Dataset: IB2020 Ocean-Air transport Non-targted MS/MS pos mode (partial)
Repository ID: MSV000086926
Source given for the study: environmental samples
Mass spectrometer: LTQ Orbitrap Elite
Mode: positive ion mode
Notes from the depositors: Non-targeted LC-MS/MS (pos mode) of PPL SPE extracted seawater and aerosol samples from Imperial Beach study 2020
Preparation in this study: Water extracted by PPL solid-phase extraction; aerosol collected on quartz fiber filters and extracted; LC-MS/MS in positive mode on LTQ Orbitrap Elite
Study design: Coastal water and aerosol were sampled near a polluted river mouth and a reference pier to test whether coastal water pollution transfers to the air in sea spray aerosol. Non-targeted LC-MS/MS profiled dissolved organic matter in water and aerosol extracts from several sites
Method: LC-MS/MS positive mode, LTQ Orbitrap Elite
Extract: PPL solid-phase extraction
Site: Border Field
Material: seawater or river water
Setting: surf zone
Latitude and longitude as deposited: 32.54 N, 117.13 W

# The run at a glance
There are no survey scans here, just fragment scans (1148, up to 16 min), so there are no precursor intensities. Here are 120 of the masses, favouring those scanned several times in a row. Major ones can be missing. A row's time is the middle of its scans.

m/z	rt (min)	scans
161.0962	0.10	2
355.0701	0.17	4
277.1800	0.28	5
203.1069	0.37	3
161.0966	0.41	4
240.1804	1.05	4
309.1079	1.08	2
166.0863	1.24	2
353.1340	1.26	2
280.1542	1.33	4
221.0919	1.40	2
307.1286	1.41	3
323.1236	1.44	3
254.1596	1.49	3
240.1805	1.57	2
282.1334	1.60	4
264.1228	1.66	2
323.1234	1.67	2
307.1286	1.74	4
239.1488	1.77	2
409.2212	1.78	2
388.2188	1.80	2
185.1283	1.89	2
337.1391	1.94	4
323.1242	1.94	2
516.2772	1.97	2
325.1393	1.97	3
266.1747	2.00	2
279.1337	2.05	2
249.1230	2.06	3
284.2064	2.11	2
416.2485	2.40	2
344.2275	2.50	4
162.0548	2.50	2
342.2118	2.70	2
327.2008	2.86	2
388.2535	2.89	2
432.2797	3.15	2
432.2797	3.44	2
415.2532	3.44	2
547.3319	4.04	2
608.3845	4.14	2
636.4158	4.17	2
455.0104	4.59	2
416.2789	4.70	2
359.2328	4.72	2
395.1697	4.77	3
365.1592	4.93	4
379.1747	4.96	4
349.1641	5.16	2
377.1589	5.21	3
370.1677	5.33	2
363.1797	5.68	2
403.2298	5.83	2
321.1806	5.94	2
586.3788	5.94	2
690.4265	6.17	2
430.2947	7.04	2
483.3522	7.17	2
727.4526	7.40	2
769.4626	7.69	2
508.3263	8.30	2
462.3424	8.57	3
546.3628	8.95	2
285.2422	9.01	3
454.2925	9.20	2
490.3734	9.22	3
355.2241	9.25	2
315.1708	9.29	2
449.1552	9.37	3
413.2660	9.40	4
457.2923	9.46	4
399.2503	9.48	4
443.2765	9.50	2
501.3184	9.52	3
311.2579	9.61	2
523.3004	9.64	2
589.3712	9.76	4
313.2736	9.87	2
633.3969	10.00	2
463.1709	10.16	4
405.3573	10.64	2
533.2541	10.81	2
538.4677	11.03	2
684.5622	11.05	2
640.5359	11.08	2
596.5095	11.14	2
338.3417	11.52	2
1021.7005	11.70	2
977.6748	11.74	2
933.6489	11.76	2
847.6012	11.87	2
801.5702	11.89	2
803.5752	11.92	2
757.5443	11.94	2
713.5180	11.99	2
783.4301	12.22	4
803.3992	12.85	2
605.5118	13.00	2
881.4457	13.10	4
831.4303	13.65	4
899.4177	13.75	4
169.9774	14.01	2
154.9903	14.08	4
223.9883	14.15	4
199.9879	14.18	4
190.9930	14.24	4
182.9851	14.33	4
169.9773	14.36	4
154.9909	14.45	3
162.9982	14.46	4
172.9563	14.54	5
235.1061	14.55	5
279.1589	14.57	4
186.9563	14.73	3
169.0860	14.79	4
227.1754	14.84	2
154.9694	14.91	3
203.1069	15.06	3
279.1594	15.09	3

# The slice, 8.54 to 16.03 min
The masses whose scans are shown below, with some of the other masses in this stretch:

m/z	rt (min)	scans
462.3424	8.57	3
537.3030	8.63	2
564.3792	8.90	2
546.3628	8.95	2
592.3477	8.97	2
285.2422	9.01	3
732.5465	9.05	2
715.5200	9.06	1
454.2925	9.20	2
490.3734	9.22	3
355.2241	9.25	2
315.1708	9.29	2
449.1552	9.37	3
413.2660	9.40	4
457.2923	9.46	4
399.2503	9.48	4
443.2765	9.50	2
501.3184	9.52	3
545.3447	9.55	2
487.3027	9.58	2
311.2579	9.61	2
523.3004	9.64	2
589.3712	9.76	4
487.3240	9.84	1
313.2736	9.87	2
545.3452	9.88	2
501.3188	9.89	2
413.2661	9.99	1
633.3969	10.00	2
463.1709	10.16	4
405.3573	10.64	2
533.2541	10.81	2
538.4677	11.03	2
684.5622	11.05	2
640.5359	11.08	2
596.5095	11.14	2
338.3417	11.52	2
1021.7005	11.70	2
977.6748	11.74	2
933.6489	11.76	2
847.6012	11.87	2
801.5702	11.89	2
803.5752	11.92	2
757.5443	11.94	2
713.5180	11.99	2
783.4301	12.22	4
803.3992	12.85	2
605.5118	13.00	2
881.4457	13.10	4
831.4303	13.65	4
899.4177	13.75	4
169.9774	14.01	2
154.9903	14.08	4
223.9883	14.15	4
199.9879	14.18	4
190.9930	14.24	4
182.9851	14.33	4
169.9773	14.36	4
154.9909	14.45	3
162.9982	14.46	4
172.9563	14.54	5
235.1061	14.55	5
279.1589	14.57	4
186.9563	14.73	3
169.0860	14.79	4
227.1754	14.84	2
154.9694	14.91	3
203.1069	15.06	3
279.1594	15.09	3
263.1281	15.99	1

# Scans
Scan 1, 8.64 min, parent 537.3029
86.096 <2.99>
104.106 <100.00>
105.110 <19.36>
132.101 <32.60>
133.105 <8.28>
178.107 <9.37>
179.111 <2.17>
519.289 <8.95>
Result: Ion formula probably C27H46NaO9+. This scan alone may not settle the call. Much of the strong signal is not assigned to this ion.

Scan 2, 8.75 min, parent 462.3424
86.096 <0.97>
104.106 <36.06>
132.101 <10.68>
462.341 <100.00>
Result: [M+H]+ of C24H47NO7; a weak lead is LDGCC 14:0, CCCCCCCCCCCCCC(=O)OCC(O)COC(OCC[N+](C)(C)C)C(=O)[O-] or something close to it. Confidence 0.63.
Annotated peaks: 104.106 C5H14NO+ | 132.101 C6H14NO2+ | 462.341 C24H48NO7+ (precursor)

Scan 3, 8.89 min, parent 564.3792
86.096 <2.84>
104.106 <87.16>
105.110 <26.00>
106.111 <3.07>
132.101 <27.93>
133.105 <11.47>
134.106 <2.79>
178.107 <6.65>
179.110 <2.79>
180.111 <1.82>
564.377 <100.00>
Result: Small ions: 132.101 C6H14NO2+, 104.106 C5H14NO+. Formula candidates: C34H50N3O4+, score 0.16. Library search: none.

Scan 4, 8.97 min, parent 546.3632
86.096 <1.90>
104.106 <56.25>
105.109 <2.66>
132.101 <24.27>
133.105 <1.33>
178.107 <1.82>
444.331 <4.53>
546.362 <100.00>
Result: Formula candidates: C28H52NO9+, score 0.78. Under C28H52NO9+: fragment formulas: 444.331 C24H46NO6+, 132.101 C6H14NO2+, 104.106 C5H14NO+. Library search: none.

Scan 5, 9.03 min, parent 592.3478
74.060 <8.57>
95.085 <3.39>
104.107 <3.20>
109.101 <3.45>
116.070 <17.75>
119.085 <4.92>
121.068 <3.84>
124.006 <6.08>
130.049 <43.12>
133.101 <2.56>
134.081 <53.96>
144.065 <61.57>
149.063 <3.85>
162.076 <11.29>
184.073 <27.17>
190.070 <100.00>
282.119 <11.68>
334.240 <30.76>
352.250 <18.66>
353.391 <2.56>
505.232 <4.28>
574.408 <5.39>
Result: Small ions: 144.065 C6H10NO3+, 134.081 C5H12NO3+, 130.049 C5H8NO3+, 116.070 C5H10NO2+, 74.060 C3H8NO+. No formula scored well. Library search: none.

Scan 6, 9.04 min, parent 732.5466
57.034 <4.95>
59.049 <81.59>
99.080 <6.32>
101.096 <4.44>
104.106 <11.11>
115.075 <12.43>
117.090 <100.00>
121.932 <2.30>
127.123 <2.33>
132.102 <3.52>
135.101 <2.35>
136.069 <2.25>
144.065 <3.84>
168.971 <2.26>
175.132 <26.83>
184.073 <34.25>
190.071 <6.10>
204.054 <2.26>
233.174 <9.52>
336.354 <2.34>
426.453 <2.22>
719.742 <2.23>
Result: Small ions: 117.090 C6H13O2+, 115.075 C6H11O2+, 104.106 C5H14NO+, 99.080 C6H11O+, 59.049 C3H7O+. No formula scored well. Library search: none.

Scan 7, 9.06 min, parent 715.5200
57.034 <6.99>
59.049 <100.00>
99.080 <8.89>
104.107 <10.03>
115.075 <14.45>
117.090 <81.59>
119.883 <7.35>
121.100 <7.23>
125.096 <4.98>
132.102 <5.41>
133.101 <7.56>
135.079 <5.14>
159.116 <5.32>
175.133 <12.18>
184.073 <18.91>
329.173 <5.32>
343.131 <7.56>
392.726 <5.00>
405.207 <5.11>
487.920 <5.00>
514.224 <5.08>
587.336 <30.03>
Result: Likely PPG (12), CC(O)COC(C)COC(C)COC(C)COC(C)COC(C)COC(C)COC(C)COC(C)COC(C)COC(C)COC(C)CO (C36H74O13, [M+H]+). Confidence 0.88. Likely class: Organooxygen compounds.
Possible structures for C36H74O13 [M+H]+ (probability): 88% PPG (12), CC(O)COC(C)COC(C)COC(C)COC(C)COC(C)COC(C)COC(C)COC(C)COC(C)COC(C)COC(C)CO | 12% none of these
Annotated peaks: 57.034 C3H5O+ | 59.049 C3H7O+ | 99.080 C6H11O+ | 115.075 C6H11O2+ | 117.090 C6H13O2+ | 121.100 C9H13+ | 125.096 C8H13O+ | 133.101 C10H13+ | 135.079 C9H11O+ | 159.116 C12H15+ | 175.133 C9H19O3+ | 329.173 C20H25O4+

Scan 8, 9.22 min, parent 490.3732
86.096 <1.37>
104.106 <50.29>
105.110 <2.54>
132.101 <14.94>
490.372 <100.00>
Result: Likely LDGCC 16:0, CCCCCCCCCCCCCCCC(=O)OCC(O)COC(OCC[N+](C)(C)C)C(=O)[O-] or a close isomer (C26H51NO7, [M+H]+). Confidence 0.84.
Annotated peaks: 104.106 C5H14NO+ | 132.101 C6H14NO2+ | 490.372 C26H52NO7+ (precursor)

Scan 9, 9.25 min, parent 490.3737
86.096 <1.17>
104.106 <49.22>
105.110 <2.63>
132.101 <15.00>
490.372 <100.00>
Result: Likely LDGCC 16:0, CCCCCCCCCCCCCCCC(=O)OCC(O)COC(OCC[N+](C)(C)C)C(=O)[O-] or a close isomer (C26H51NO7, [M+H]+). Confidence 0.84.
Annotated peaks: 104.106 C5H14NO+ | 132.101 C6H14NO2+ | 490.372 C26H52NO7+ (precursor)

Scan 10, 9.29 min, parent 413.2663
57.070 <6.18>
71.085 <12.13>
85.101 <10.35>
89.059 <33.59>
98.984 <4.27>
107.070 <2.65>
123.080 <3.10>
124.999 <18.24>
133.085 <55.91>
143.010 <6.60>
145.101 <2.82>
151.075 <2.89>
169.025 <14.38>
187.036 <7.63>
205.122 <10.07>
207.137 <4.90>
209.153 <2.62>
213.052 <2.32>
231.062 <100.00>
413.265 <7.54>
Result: [M+H]+ of C19H41O7P; a weak lead is 2-[2-(2-tridecoxyethoxy)ethoxy]ethyl dihydrogen phosphate, CCCCCCCCCCCCCOCCOCCOCCOP(=O)(O)O or something close to it. Confidence 0.51. Likely class: Organic phosphoric acids and derivatives.
Possible structures for C19H41O7P [M+H]+ (probability): 37% 2-[2-(2-tridecoxyethoxy)ethoxy]ethyl dihydrogen phosphate, CCCCCCCCCCCCCOCCOCCOCCOP(=O)(O)O | 23% CC(C)CCCCCCCCCCOCCOCCOCCOP(=O)(O)O | 3% CCCCCCCCCCCCCOP(=O)(O)OCCOCCOCCO | 37% none of these
Annotated peaks: 57.070 C4H9+ | 71.085 C5H11+ | 85.101 C6H13+ | 89.059 C4H9O2+ | 98.984 H4O4P+ | 124.999 C2H6O4P+ | 133.085 C6H13O3+ | 143.010 C2H8O5P+ | 169.025 C4H10O5P+ | 187.036 C4H12O6P+ | 205.122 C13H17O2+ | 207.137 C13H19O2+ | 231.062 C6H16O7P+ | 413.265 C19H42O7P+ (precursor)

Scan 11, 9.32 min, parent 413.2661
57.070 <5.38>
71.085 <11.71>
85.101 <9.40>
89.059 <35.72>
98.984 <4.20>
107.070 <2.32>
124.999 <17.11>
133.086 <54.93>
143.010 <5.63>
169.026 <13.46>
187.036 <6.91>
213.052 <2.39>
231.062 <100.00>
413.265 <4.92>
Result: [M+H]+ of C19H41O7P; a weak lead is 2-[2-(2-tridecoxyethoxy)ethoxy]ethyl dihydrogen phosphate, CCCCCCCCCCCCCOCCOCCOCCOP(=O)(O)O or something close to it. Confidence 0.51. Likely class: Organic phosphoric acids and derivatives.
Possible structures for C19H41O7P [M+H]+ (probability): 37% 2-[2-(2-tridecoxyethoxy)ethoxy]ethyl dihydrogen phosphate, CCCCCCCCCCCCCOCCOCCOCCOP(=O)(O)O | 23% CC(C)CCCCCCCCCCOCCOCCOCCOP(=O)(O)O | 3% CCCCCCCCCCCCCOP(=O)(O)OCCOCCOCCO | 37% none of these
Annotated peaks: 57.070 C4H9+ | 71.085 C5H11+ | 85.101 C6H13+ | 89.059 C4H9O2+ | 98.984 H4O4P+ | 124.999 C2H6O4P+ | 133.086 C6H13O3+ | 143.010 C2H8O5P+ | 169.026 C4H10O5P+ | 187.036 C4H12O6P+ | 231.062 C6H16O7P+ | 413.265 C19H42O7P+ (precursor)

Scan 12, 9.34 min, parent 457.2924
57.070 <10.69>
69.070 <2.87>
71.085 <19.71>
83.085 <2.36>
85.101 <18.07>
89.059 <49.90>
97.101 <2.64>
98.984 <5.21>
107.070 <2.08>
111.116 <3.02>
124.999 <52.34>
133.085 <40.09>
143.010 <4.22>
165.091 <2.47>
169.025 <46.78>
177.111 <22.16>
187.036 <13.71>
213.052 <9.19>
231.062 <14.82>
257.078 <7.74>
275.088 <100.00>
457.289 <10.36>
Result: [M+H]+ of C21H45O8P; a weak lead is CCCCCCCCCCCCCOCCOCCOCCOCCOP(=O)(O)O or something close to it. Confidence 0.51. Likely class: Organic phosphoric acids and derivatives.
Possible structures for C21H45O8P [M+H]+ (probability): 32% CCCCCCCCCCCCCOCCOCCOCCOCCOP(=O)(O)O | 3% CC(C)CCCCCCCCCCOCCOCCOCCOCCOP(=O)(O)O (in silico) | 65% none of these
Annotated peaks: 57.070 C4H9+ | 71.085 C5H11+ | 85.101 C6H13+ | 89.059 C4H9O2+ | 98.984 H4O4P+ | 124.999 C2H6O4P+ | 133.085 C6H13O3+ | 143.010 C2H8O5P+ | 169.025 C4H10O5P+ | 177.111 C8H17O4+ | 187.036 C4H12O6P+ | 213.052 C6H14O6P+ | 231.062 C6H16O7P+ | 257.078 C8H18O7P+ | 275.088 C8H20O8P+ | 457.289 C21H46O8P+ (precursor)

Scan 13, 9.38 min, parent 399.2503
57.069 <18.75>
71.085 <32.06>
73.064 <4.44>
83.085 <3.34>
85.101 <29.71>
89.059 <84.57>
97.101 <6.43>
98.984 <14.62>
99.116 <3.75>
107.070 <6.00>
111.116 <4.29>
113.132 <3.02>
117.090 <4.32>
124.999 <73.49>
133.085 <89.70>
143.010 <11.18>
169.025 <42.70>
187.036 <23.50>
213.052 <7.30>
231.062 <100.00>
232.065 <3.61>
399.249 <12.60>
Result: [M+H]+ of C18H39O7P; a weak lead is 2-[2-(2-dodecoxyethoxy)ethoxy]ethyl dihydrogen phosphate, CCCCCCCCCCCCOCCOCCOCCOP(=O)(O)O or something close to it. Confidence 0.51. Likely class: Organic phosphoric acids and derivatives.
Possible structures for C18H39O7P [M+H]+ (probability): 39% 2-[2-(2-dodecoxyethoxy)ethoxy]ethyl dihydrogen phosphate, CCCCCCCCCCCCOCCOCCOCCOP(=O)(O)O | 61% none of these
Annotated peaks: 57.069 C4H9+ | 71.085 C5H11+ | 73.064 C4H9O+ | 85.101 C6H13+ | 89.059 C4H9O2+ | 97.101 C7H13+ | 98.984 H4O4P+ | 107.070 C4H11O3+ | 111.116 C8H15+ | 117.090 C6H13O2+ | 124.999 C2H6O4P+ | 133.085 C6H13O3+ | 143.010 C2H8O5P+ | 169.025 C4H10O5P+ | 187.036 C4H12O6P+ | 213.052 C6H14O6P+ | 231.062 C6H16O7P+ | 399.249 C18H40O7P+ (precursor)

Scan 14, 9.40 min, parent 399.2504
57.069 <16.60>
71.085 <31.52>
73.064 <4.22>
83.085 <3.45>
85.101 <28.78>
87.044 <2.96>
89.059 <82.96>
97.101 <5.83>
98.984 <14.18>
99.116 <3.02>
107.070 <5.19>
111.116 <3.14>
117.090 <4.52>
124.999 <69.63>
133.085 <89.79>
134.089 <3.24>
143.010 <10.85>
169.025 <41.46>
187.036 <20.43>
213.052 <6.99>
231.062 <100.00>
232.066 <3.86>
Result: [M+H]+ of C18H39O7P; a weak lead is 2-[2-(2-dodecoxyethoxy)ethoxy]ethyl dihydrogen phosphate, CCCCCCCCCCCCOCCOCCOCCOP(=O)(O)O or something close to it. Confidence 0.51. Likely class: Organic phosphoric acids and derivatives.
Possible structures for C18H39O7P [M+H]+ (probability): 39% 2-[2-(2-dodecoxyethoxy)ethoxy]ethyl dihydrogen phosphate, CCCCCCCCCCCCOCCOCCOCCOP(=O)(O)O | 61% none of these
Annotated peaks: 57.069 C4H9+ | 71.085 C5H11+ | 73.064 C4H9O+ | 85.101 C6H13+ | 89.059 C4H9O2+ | 97.101 C7H13+ | 98.984 H4O4P+ | 107.070 C4H11O3+ | 117.090 C6H13O2+ | 124.999 C2H6O4P+ | 133.085 C6H13O3+ | 143.010 C2H8O5P+ | 169.025 C4H10O5P+ | 187.036 C4H12O6P+ | 213.052 C6H14O6P+ | 231.062 C6H16O7P+

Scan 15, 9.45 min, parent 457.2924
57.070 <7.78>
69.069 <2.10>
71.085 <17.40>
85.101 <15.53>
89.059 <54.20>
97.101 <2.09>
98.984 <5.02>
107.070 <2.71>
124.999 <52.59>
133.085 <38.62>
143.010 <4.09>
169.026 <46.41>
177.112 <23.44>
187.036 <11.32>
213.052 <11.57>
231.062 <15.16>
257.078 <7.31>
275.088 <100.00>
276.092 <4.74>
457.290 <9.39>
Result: [M+H]+ of C21H45O8P; a weak lead is CCCCCCCCCCCCCOCCOCCOCCOCCOP(=O)(O)O or something close to it. Confidence 0.51. Likely class: Organic phosphoric acids and derivatives.
Possible structures for C21H45O8P [M+H]+ (probability): 32% CCCCCCCCCCCCCOCCOCCOCCOCCOP(=O)(O)O | 3% CC(C)CCCCCCCCCCOCCOCCOCCOCCOP(=O)(O)O (in silico) | 65% none of these
Annotated peaks: 57.070 C4H9+ | 71.085 C5H11+ | 85.101 C6H13+ | 89.059 C4H9O2+ | 98.984 H4O4P+ | 124.999 C2H6O4P+ | 133.085 C6H13O3+ | 143.010 C2H8O5P+ | 169.026 C4H10O5P+ | 177.112 C8H17O4+ | 187.036 C4H12O6P+ | 213.052 C6H14O6P+ | 231.062 C6H16O7P+ | 257.078 C8H18O7P+ | 275.088 C8H20O8P+ | 457.290 C21H46O8P+ (precursor)

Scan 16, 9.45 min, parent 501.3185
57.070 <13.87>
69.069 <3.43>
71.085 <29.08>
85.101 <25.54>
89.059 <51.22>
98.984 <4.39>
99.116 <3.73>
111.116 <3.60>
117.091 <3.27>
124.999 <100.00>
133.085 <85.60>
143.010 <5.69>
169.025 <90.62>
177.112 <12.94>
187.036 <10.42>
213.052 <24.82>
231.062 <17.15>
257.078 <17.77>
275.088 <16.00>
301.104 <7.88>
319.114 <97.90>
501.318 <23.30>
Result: [M+H]+ of C23H49O9P; a weak lead is CCCCCCCCCCCCCOCCOCCOCCOCCOCCOP(=O)(O)O or something close to it. Confidence 0.51. Likely class: Organic phosphoric acids and derivatives.
Possible structures for C23H49O9P [M+H]+ (probability): 21% CCCCCCCCCCCCCOCCOCCOCCOCCOCCOP(=O)(O)O | 79% none of these
Annotated peaks: 57.070 C4H9+ | 71.085 C5H11+ | 85.101 C6H13+ | 89.059 C4H9O2+ | 98.984 H4O4P+ | 124.999 C2H6O4P+ | 133.085 C6H13O3+ | 143.010 C2H8O5P+ | 169.025 C4H10O5P+ | 177.112 C8H17O4+ | 187.036 C4H12O6P+ | 213.052 C6H14O6P+ | 231.062 C6H16O7P+ | 257.078 C8H18O7P+ | 275.088 C8H20O8P+ | 301.104 C10H22O8P+ | 319.114 C10H24O9P+ | 501.318 C23H50O9P+ (precursor)

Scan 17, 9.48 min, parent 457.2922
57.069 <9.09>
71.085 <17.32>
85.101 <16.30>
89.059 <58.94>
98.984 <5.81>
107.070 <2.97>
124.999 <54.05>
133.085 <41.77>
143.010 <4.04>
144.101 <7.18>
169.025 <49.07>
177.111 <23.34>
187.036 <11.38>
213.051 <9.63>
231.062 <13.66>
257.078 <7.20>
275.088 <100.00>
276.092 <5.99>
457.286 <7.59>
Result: [M+H]+ of C21H45O8P; a weak lead is CCCCCCCCCCCCCOCCOCCOCCOCCOP(=O)(O)O or something close to it. Confidence 0.51. Likely class: Organic phosphoric acids and derivatives.
Possible structures for C21H45O8P [M+H]+ (probability): 32% CCCCCCCCCCCCCOCCOCCOCCOCCOP(=O)(O)O | 3% CC(C)CCCCCCCCCCOCCOCCOCCOCCOP(=O)(O)O (in silico) | 65% none of these
Annotated peaks: 57.069 C4H9+ | 71.085 C5H11+ | 85.101 C6H13+ | 89.059 C4H9O2+ | 98.984 H4O4P+ | 124.999 C2H6O4P+ | 133.085 C6H13O3+ | 143.010 C2H8O5P+ | 169.025 C4H10O5P+ | 177.111 C8H17O4+ | 187.036 C4H12O6P+ | 213.051 C6H14O6P+ | 231.062 C6H16O7P+ | 257.078 C8H18O7P+ | 275.088 C8H20O8P+ | 457.286 C21H46O8P+ (precursor)

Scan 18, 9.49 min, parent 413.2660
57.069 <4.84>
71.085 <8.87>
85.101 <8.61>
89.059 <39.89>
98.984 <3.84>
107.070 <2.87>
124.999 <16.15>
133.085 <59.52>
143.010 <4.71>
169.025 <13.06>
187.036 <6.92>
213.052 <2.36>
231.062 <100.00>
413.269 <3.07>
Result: [M+H]+ of C19H41O7P; a weak lead is 2-[2-(2-tridecoxyethoxy)ethoxy]ethyl dihydrogen phosphate, CCCCCCCCCCCCCOCCOCCOCCOP(=O)(O)O or something close to it. Confidence 0.51. Likely class: Organic phosphoric acids and derivatives.
Possible structures for C19H41O7P [M+H]+ (probability): 37% 2-[2-(2-tridecoxyethoxy)ethoxy]ethyl dihydrogen phosphate, CCCCCCCCCCCCCOCCOCCOCCOP(=O)(O)O | 23% CC(C)CCCCCCCCCCOCCOCCOCCOP(=O)(O)O | 3% CCCCCCCCCCCCCOP(=O)(O)OCCOCCOCCO | 37% none of these
Annotated peaks: 57.069 C4H9+ | 71.085 C5H11+ | 85.101 C6H13+ | 89.059 C4H9O2+ | 124.999 C2H6O4P+ | 133.085 C6H13O3+ | 143.010 C2H8O5P+ | 169.025 C4H10O5P+ | 187.036 C4H12O6P+ | 231.062 C6H16O7P+ | 413.269 C19H42O7P+ (precursor)

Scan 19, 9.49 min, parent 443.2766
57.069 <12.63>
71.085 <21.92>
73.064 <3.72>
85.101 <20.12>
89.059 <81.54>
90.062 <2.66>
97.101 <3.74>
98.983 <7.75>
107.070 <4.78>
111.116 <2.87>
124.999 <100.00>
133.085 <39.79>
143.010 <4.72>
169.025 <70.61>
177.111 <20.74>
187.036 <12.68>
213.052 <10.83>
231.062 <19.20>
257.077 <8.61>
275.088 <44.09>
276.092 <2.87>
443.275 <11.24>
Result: [M+H]+ of C20H43O8P; a weak lead is CCCCCCCCCCCCOCCOCCOCCOCCOP(=O)(O)O or something close to it. Confidence 0.65. Likely class: Organic phosphoric acids and derivatives.
Annotated peaks: 57.069 C4H9+ | 71.085 C5H11+ | 85.101 C6H13+ | 89.059 C4H9O2+ | 98.983 H4O4P+ | 107.070 C4H11O3+ | 124.999 C2H6O4P+ | 133.085 C6H13O3+ | 143.010 C2H8O5P+ | 169.025 C4H10O5P+ | 177.111 C8H17O4+ | 187.036 C4H12O6P+ | 213.052 C6H14O6P+ | 231.062 C6H16O7P+ | 257.077 C8H18O7P+ | 275.088 C8H20O8P+ | 443.275 C20H44O8P+ (precursor)

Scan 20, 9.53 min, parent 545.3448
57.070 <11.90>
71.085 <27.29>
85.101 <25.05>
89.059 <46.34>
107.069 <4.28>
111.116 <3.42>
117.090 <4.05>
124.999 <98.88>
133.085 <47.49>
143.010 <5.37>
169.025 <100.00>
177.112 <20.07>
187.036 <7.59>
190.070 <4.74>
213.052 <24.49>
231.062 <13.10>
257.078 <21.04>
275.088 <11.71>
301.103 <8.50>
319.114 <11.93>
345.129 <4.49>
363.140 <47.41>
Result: [M+H]+ of C25H53O10P; a weak lead is CCCCCCCCCCCCCOCCOCCOCCOCCOCCOCCOP(=O)(O)O or something close to it. Confidence 0.51. Likely class: Organic phosphoric acids and derivatives.
Possible structures for C25H53O10P [M+H]+ (probability): 18% CCCCCCCCCCCCCOCCOCCOCCOCCOCCOCCOP(=O)(O)O | 8% CC(C)CCCCCCCCCCOCCOCCOCCOCCOCCOCCOP(=O)(O)O | 74% none of these
Annotated peaks: 57.070 C4H9+ | 71.085 C5H11+ | 85.101 C6H13+ | 89.059 C4H9O2+ | 107.069 C4H11O3+ | 117.090 C6H13O2+ | 124.999 C2H6O4P+ | 133.085 C6H13O3+ | 143.010 C2H8O5P+ | 169.025 C4H10O5P+ | 177.112 C8H17O4+ | 187.036 C4H12O6P+ | 213.052 C6H14O6P+ | 231.062 C6H16O7P+ | 257.078 C8H18O7P+ | 275.088 C8H20O8P+ | 301.103 C10H22O8P+ | 319.114 C10H24O9P+ | 345.129 C12H26O9P+ | 363.140 C12H28O10P+

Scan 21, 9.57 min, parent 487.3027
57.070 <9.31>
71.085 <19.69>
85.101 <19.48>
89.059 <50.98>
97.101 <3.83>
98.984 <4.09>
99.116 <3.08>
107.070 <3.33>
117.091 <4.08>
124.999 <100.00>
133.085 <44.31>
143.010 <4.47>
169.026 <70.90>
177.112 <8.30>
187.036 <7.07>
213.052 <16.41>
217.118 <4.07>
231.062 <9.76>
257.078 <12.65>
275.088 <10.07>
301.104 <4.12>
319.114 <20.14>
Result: [M+H]+ of C22H47O9P; a weak lead is CCCCCCCCCCCCOCCOCCOCCOCCOCCOP(=O)(O)O or something close to it. Confidence 0.66. Likely class: Organic phosphoric acids and derivatives.
Annotated peaks: 57.070 C4H9+ | 71.085 C5H11+ | 85.101 C6H13+ | 89.059 C4H9O2+ | 98.984 H4O4P+ | 117.091 C6H13O2+ | 124.999 C2H6O4P+ | 133.085 C6H13O3+ | 143.010 C2H8O5P+ | 169.026 C4H10O5P+ | 177.112 C8H17O4+ | 187.036 C4H12O6P+ | 213.052 C6H14O6P+ | 231.062 C6H16O7P+ | 257.078 C8H18O7P+ | 275.088 C8H20O8P+ | 301.104 C10H22O8P+ | 319.114 C10H24O9P+

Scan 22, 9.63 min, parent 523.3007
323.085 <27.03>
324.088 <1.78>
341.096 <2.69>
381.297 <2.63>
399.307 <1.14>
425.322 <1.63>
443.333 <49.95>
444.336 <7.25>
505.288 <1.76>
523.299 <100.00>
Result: Ion C23H49NaO9P+, likely [M+Na]+ of C23H49O9P; structure open. Confidence 0.84. Likely class: Organic phosphoric acids and derivatives.
Possible structures for C23H49O9P [M+Na]+ (probability): 32% CCCCCCCCCCCCCOCCOCCOCCOCCOCCOP(=O)(O)O | 5% CC(C)CCCCCCCCCCOCCOCCOCCOCCOCCOP(=O)(O)O (in silico) | 63% none of these
Annotated peaks: 323.085 C10H21NaO8P+ | 341.096 C10H23NaO9P+ | 381.297 C21H42NaO4+ | 443.333 C23H48NaO6+ loss of HPO3 | 523.299 C23H49NaO9P+ (precursor)

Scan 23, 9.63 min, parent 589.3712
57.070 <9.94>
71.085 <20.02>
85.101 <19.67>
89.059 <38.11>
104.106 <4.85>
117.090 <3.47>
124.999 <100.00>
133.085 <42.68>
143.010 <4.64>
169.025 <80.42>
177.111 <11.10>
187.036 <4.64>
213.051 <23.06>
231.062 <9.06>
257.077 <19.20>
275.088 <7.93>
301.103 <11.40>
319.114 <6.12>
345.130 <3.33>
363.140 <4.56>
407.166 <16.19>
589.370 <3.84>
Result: Ion C27H58O11P+, likely [M+H]+ of C27H57O11P; structure open. Confidence 0.80. Likely class: Organic phosphoric acids and derivatives.
Possible structures for C27H57O11P [M+H]+ (probability): 6% CCCCCCCCCCCCCOCCOCCOCCOCCOCCOCCOCCOP(=O)(O)O (in silico) | 4% CC(C)CCCCCCCCCCOCCOCCOCCOCCOCCOCCOCCOP(=O)(O)O (in silico) | 90% none of these
Annotated peaks: 57.070 C4H9+ | 71.085 C5H11+ | 85.101 C6H13+ | 89.059 C4H9O2+ | 124.999 C2H6O4P+ | 133.085 C6H13O3+ | 143.010 C2H8O5P+ | 169.025 C4H10O5P+ | 177.111 C8H17O4+ | 187.036 C4H12O6P+ | 213.051 C6H14O6P+ | 231.062 C6H16O7P+ | 257.077 C8H18O7P+ | 275.088 C8H20O8P+ | 301.103 C10H22O8P+ | 319.114 C10H24O9P+ | 363.140 C12H28O10P+ | 407.166 C14H32O11P+ | 589.370 C27H58O11P+ (precursor)

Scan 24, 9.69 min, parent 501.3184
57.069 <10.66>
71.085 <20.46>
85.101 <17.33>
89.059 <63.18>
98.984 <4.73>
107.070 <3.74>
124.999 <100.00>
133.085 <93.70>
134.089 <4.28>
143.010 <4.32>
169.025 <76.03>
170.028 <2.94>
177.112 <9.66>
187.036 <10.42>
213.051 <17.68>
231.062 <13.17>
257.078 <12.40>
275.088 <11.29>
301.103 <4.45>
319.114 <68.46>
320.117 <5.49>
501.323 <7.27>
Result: [M+H]+ of C23H49O9P; a weak lead is CCCCCCCCCCCCCOCCOCCOCCOCCOCCOP(=O)(O)O or something close to it. Confidence 0.51. Likely class: Organic phosphoric acids and derivatives.
Possible structures for C23H49O9P [M+H]+ (probability): 21% CCCCCCCCCCCCCOCCOCCOCCOCCOCCOP(=O)(O)O | 79% none of these
Annotated peaks: 57.069 C4H9+ | 71.085 C5H11+ | 85.101 C6H13+ | 89.059 C4H9O2+ | 98.984 H4O4P+ | 124.999 C2H6O4P+ | 133.085 C6H13O3+ | 143.010 C2H8O5P+ | 169.025 C4H10O5P+ | 177.112 C8H17O4+ | 187.036 C4H12O6P+ | 213.051 C6H14O6P+ | 231.062 C6H16O7P+ | 257.078 C8H18O7P+ | 275.088 C8H20O8P+ | 301.103 C10H22O8P+ | 319.114 C10H24O9P+

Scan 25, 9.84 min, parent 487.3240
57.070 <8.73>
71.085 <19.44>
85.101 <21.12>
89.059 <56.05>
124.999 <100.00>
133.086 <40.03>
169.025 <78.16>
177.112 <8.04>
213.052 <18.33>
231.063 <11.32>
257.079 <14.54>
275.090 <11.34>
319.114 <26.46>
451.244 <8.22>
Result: [M+Na]+ of C24H48O8; a weak lead is CCCCCCCCCCCC(=O)OCCOCCOCCOCCOCCOCCO or something close to it. Another ion of the same compound would help confirm this. Confidence 0.58.
Annotated peaks: 57.070 C4H9+ | 71.085 C5H11+ | 85.101 C6H13+ | 89.059 C4H9O2+ | 133.086 C6H13O3+ | 177.112 C8H17O4+

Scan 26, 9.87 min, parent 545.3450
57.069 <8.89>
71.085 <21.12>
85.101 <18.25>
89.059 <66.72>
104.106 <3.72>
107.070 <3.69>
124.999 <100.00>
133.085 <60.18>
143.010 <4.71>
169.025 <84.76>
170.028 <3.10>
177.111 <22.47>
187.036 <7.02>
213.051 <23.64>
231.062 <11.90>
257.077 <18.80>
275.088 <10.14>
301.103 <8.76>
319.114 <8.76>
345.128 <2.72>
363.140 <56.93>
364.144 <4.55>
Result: [M+H]+ of C25H53O10P; a weak lead is CCCCCCCCCCCCCOCCOCCOCCOCCOCCOCCOP(=O)(O)O or something close to it. Confidence 0.51. Likely class: Organic phosphoric acids and derivatives.
Possible structures for C25H53O10P [M+H]+ (probability): 18% CCCCCCCCCCCCCOCCOCCOCCOCCOCCOCCOP(=O)(O)O | 8% CC(C)CCCCCCCCCCOCCOCCOCCOCCOCCOCCOP(=O)(O)O | 74% none of these
Annotated peaks: 57.069 C4H9+ | 71.085 C5H11+ | 85.101 C6H13+ | 89.059 C4H9O2+ | 124.999 C2H6O4P+ | 133.085 C6H13O3+ | 143.010 C2H8O5P+ | 169.025 C4H10O5P+ | 177.111 C8H17O4+ | 187.036 C4H12O6P+ | 213.051 C6H14O6P+ | 231.062 C6H16O7P+ | 257.077 C8H18O7P+ | 275.088 C8H20O8P+ | 301.103 C10H22O8P+ | 319.114 C10H24O9P+ | 363.140 C12H28O10P+

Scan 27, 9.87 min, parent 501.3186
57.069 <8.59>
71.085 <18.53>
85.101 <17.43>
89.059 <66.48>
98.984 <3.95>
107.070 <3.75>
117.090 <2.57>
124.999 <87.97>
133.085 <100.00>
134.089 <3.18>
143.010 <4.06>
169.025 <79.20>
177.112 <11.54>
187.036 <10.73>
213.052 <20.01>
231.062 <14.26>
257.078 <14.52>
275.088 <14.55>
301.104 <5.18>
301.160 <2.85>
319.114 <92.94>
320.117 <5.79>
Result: [M+H]+ of C23H49O9P; a weak lead is CCCCCCCCCCCCCOCCOCCOCCOCCOCCOP(=O)(O)O or something close to it. Confidence 0.51. Likely class: Organic phosphoric acids and derivatives.
Possible structures for C23H49O9P [M+H]+ (probability): 21% CCCCCCCCCCCCCOCCOCCOCCOCCOCCOP(=O)(O)O | 79% none of these
Annotated peaks: 57.069 C4H9+ | 71.085 C5H11+ | 85.101 C6H13+ | 89.059 C4H9O2+ | 124.999 C2H6O4P+ | 133.085 C6H13O3+ | 143.010 C2H8O5P+ | 169.025 C4H10O5P+ | 177.112 C8H17O4+ | 187.036 C4H12O6P+ | 213.052 C6H14O6P+ | 231.062 C6H16O7P+ | 257.078 C8H18O7P+ | 275.088 C8H20O8P+ | 301.104 C10H22O8P+ | 319.114 C10H24O9P+

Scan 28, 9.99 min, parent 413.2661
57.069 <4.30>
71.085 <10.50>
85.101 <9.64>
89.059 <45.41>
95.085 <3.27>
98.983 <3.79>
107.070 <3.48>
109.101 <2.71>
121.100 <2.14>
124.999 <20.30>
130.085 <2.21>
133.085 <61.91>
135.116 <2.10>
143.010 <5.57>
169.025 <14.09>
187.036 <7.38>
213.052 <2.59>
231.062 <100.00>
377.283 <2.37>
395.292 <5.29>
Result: [M+H]+ of C19H41O7P; a weak lead is 2-[2-(2-tridecoxyethoxy)ethoxy]ethyl dihydrogen phosphate, CCCCCCCCCCCCCOCCOCCOCCOP(=O)(O)O or something close to it. Confidence 0.51. Likely class: Organic phosphoric acids and derivatives.
Possible structures for C19H41O7P [M+H]+ (probability): 37% 2-[2-(2-tridecoxyethoxy)ethoxy]ethyl dihydrogen phosphate, CCCCCCCCCCCCCOCCOCCOCCOP(=O)(O)O | 23% CC(C)CCCCCCCCCCOCCOCCOCCOP(=O)(O)O | 3% CCCCCCCCCCCCCOP(=O)(O)OCCOCCOCCO | 37% none of these
Annotated peaks: 57.069 C4H9+ | 71.085 C5H11+ | 85.101 C6H13+ | 89.059 C4H9O2+ | 124.999 C2H6O4P+ | 133.085 C6H13O3+ | 143.010 C2H8O5P+ | 169.025 C4H10O5P+ | 187.036 C4H12O6P+ | 231.062 C6H16O7P+

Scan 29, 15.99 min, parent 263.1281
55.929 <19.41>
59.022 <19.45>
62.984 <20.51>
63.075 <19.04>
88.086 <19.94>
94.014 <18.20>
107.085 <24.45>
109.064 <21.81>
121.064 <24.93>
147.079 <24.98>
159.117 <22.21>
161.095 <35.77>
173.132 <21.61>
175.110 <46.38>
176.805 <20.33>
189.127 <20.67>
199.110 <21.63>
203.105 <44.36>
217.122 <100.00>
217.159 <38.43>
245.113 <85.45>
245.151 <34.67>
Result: Precursor loses CH2O2 to 217.122, C2H2O3 to 189.127. Small ions: 173.132 C13H17+, 121.064 C8H9O+, 109.064 C7H9O+, 107.085 C8H11+. No formula scored well. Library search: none.

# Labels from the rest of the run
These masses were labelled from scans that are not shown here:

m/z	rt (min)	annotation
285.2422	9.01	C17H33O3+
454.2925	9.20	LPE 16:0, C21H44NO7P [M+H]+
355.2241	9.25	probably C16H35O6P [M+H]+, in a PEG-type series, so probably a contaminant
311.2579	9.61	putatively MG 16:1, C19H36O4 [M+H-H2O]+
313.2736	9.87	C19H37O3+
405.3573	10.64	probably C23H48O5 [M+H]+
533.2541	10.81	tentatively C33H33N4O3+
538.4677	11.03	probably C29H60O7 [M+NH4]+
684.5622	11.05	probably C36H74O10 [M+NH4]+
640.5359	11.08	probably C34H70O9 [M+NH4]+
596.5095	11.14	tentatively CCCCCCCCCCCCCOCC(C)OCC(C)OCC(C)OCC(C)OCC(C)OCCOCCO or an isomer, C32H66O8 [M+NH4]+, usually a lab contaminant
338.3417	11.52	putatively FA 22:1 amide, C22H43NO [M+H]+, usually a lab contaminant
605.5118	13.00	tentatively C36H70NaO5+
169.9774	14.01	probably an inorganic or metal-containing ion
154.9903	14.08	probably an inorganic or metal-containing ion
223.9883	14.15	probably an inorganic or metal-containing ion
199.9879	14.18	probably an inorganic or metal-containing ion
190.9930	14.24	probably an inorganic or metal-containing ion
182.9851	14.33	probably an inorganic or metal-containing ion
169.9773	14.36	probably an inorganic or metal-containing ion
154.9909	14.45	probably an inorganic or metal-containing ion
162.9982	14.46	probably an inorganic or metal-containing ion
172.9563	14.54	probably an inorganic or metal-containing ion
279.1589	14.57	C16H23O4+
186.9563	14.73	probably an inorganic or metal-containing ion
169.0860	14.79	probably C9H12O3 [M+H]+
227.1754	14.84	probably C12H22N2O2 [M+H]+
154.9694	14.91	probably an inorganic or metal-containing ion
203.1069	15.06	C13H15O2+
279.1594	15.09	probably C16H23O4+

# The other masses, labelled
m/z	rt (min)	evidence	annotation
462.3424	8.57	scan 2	tentatively LDGCC 14:0 or an isomer, C24H47NO7 [M+H]+
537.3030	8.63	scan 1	tentatively C27H46NaO9+ (the spectrum may be mixed)
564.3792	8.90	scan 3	unlabelled
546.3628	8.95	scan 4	unlabelled
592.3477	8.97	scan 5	unlabelled
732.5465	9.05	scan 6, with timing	probably [M+NH4]+ of the molecule that gives 715.5200 (likely PPG (12)), usually a lab contaminant
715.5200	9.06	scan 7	likely PPG (12), C36H74O13 [M+H]+, usually a lab contaminant
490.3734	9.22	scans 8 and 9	likely LDGCC 16:0 or an isomer, C26H51NO7 [M+H]+
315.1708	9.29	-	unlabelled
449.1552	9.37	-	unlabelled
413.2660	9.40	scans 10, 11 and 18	tentatively 2-[2-(2-tridecoxyethoxy)ethoxy]ethyl dihydrogen phosphate or an isomer, C19H41O7P [M+H]+, usually a lab contaminant
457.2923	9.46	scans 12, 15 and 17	tentatively CCCCCCCCCCCCCOCCOCCOCCOCCOP(=O)(O)O or an isomer, C21H45O8P [M+H]+, usually a lab contaminant
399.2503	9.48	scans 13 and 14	tentatively 2-[2-(2-dodecoxyethoxy)ethoxy]ethyl dihydrogen phosphate or an isomer, C18H39O7P [M+H]+, usually a lab contaminant
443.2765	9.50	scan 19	tentatively CCCCCCCCCCCCOCCOCCOCCOCCOP(=O)(O)O or an isomer, C20H43O8P [M+H]+, usually a lab contaminant
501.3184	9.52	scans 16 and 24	tentatively CCCCCCCCCCCCCOCCOCCOCCOCCOCCOP(=O)(O)O or an isomer, C23H49O9P [M+H]+, usually a lab contaminant
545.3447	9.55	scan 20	tentatively CCCCCCCCCCCCCOCCOCCOCCOCCOCCOCCOP(=O)(O)O or an isomer, C25H53O10P [M+H]+, usually a lab contaminant
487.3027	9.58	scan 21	tentatively CCCCCCCCCCCCOCCOCCOCCOCCOCCOP(=O)(O)O or an isomer, C22H47O9P [M+H]+, usually a lab contaminant
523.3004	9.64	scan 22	probably C23H49O9P [M+Na]+
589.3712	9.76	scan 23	probably C27H57O11P [M+H]+, in a PEG-type series, so probably a contaminant
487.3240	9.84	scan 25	tentatively CCCCCCCCCCCC(=O)OCCOCCOCCOCCOCCOCCO or an isomer, C24H48O8 [M+Na]+, usually a lab contaminant
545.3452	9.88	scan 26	tentatively CCCCCCCCCCCCCOCCOCCOCCOCCOCCOCCOP(=O)(O)O or an isomer, C25H53O10P [M+H]+, usually a lab contaminant
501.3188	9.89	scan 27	tentatively CCCCCCCCCCCCCOCCOCCOCCOCCOCCOP(=O)(O)O or an isomer, C23H49O9P [M+H]+, usually a lab contaminant
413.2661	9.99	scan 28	tentatively 2-[2-(2-tridecoxyethoxy)ethoxy]ethyl dihydrogen phosphate or an isomer, C19H41O7P [M+H]+, usually a lab contaminant
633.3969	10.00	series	probably a PEG-type polymer or detergent, in a series with steps of C2H4O
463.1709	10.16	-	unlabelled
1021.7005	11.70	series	probably a PEG-type polymer or detergent, in a series with steps of C2H4O
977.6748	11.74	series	probably a PEG-type polymer or detergent, in a series with steps of C2H4O
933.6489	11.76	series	probably a PEG-type polymer or detergent, in a series with steps of C2H4O
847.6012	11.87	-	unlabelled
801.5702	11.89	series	probably a PEG-type polymer or detergent, in a series with steps of C2H4O
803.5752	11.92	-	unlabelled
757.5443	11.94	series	probably a PEG-type polymer or detergent, in a series with steps of C2H4O
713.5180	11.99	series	probably a PEG-type polymer or detergent, in a series with steps of C2H4O
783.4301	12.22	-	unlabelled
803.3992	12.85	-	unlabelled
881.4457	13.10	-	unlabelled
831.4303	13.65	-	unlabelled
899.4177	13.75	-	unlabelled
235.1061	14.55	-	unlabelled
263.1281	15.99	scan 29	unlabelled

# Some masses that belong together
- At 9.06 min, 2 masses probably come from one molecule, likely PPG (12) (C36H74O13), usually a lab contaminant: 715.5200 [M+H]+ and 732.5465 [M+NH4]+.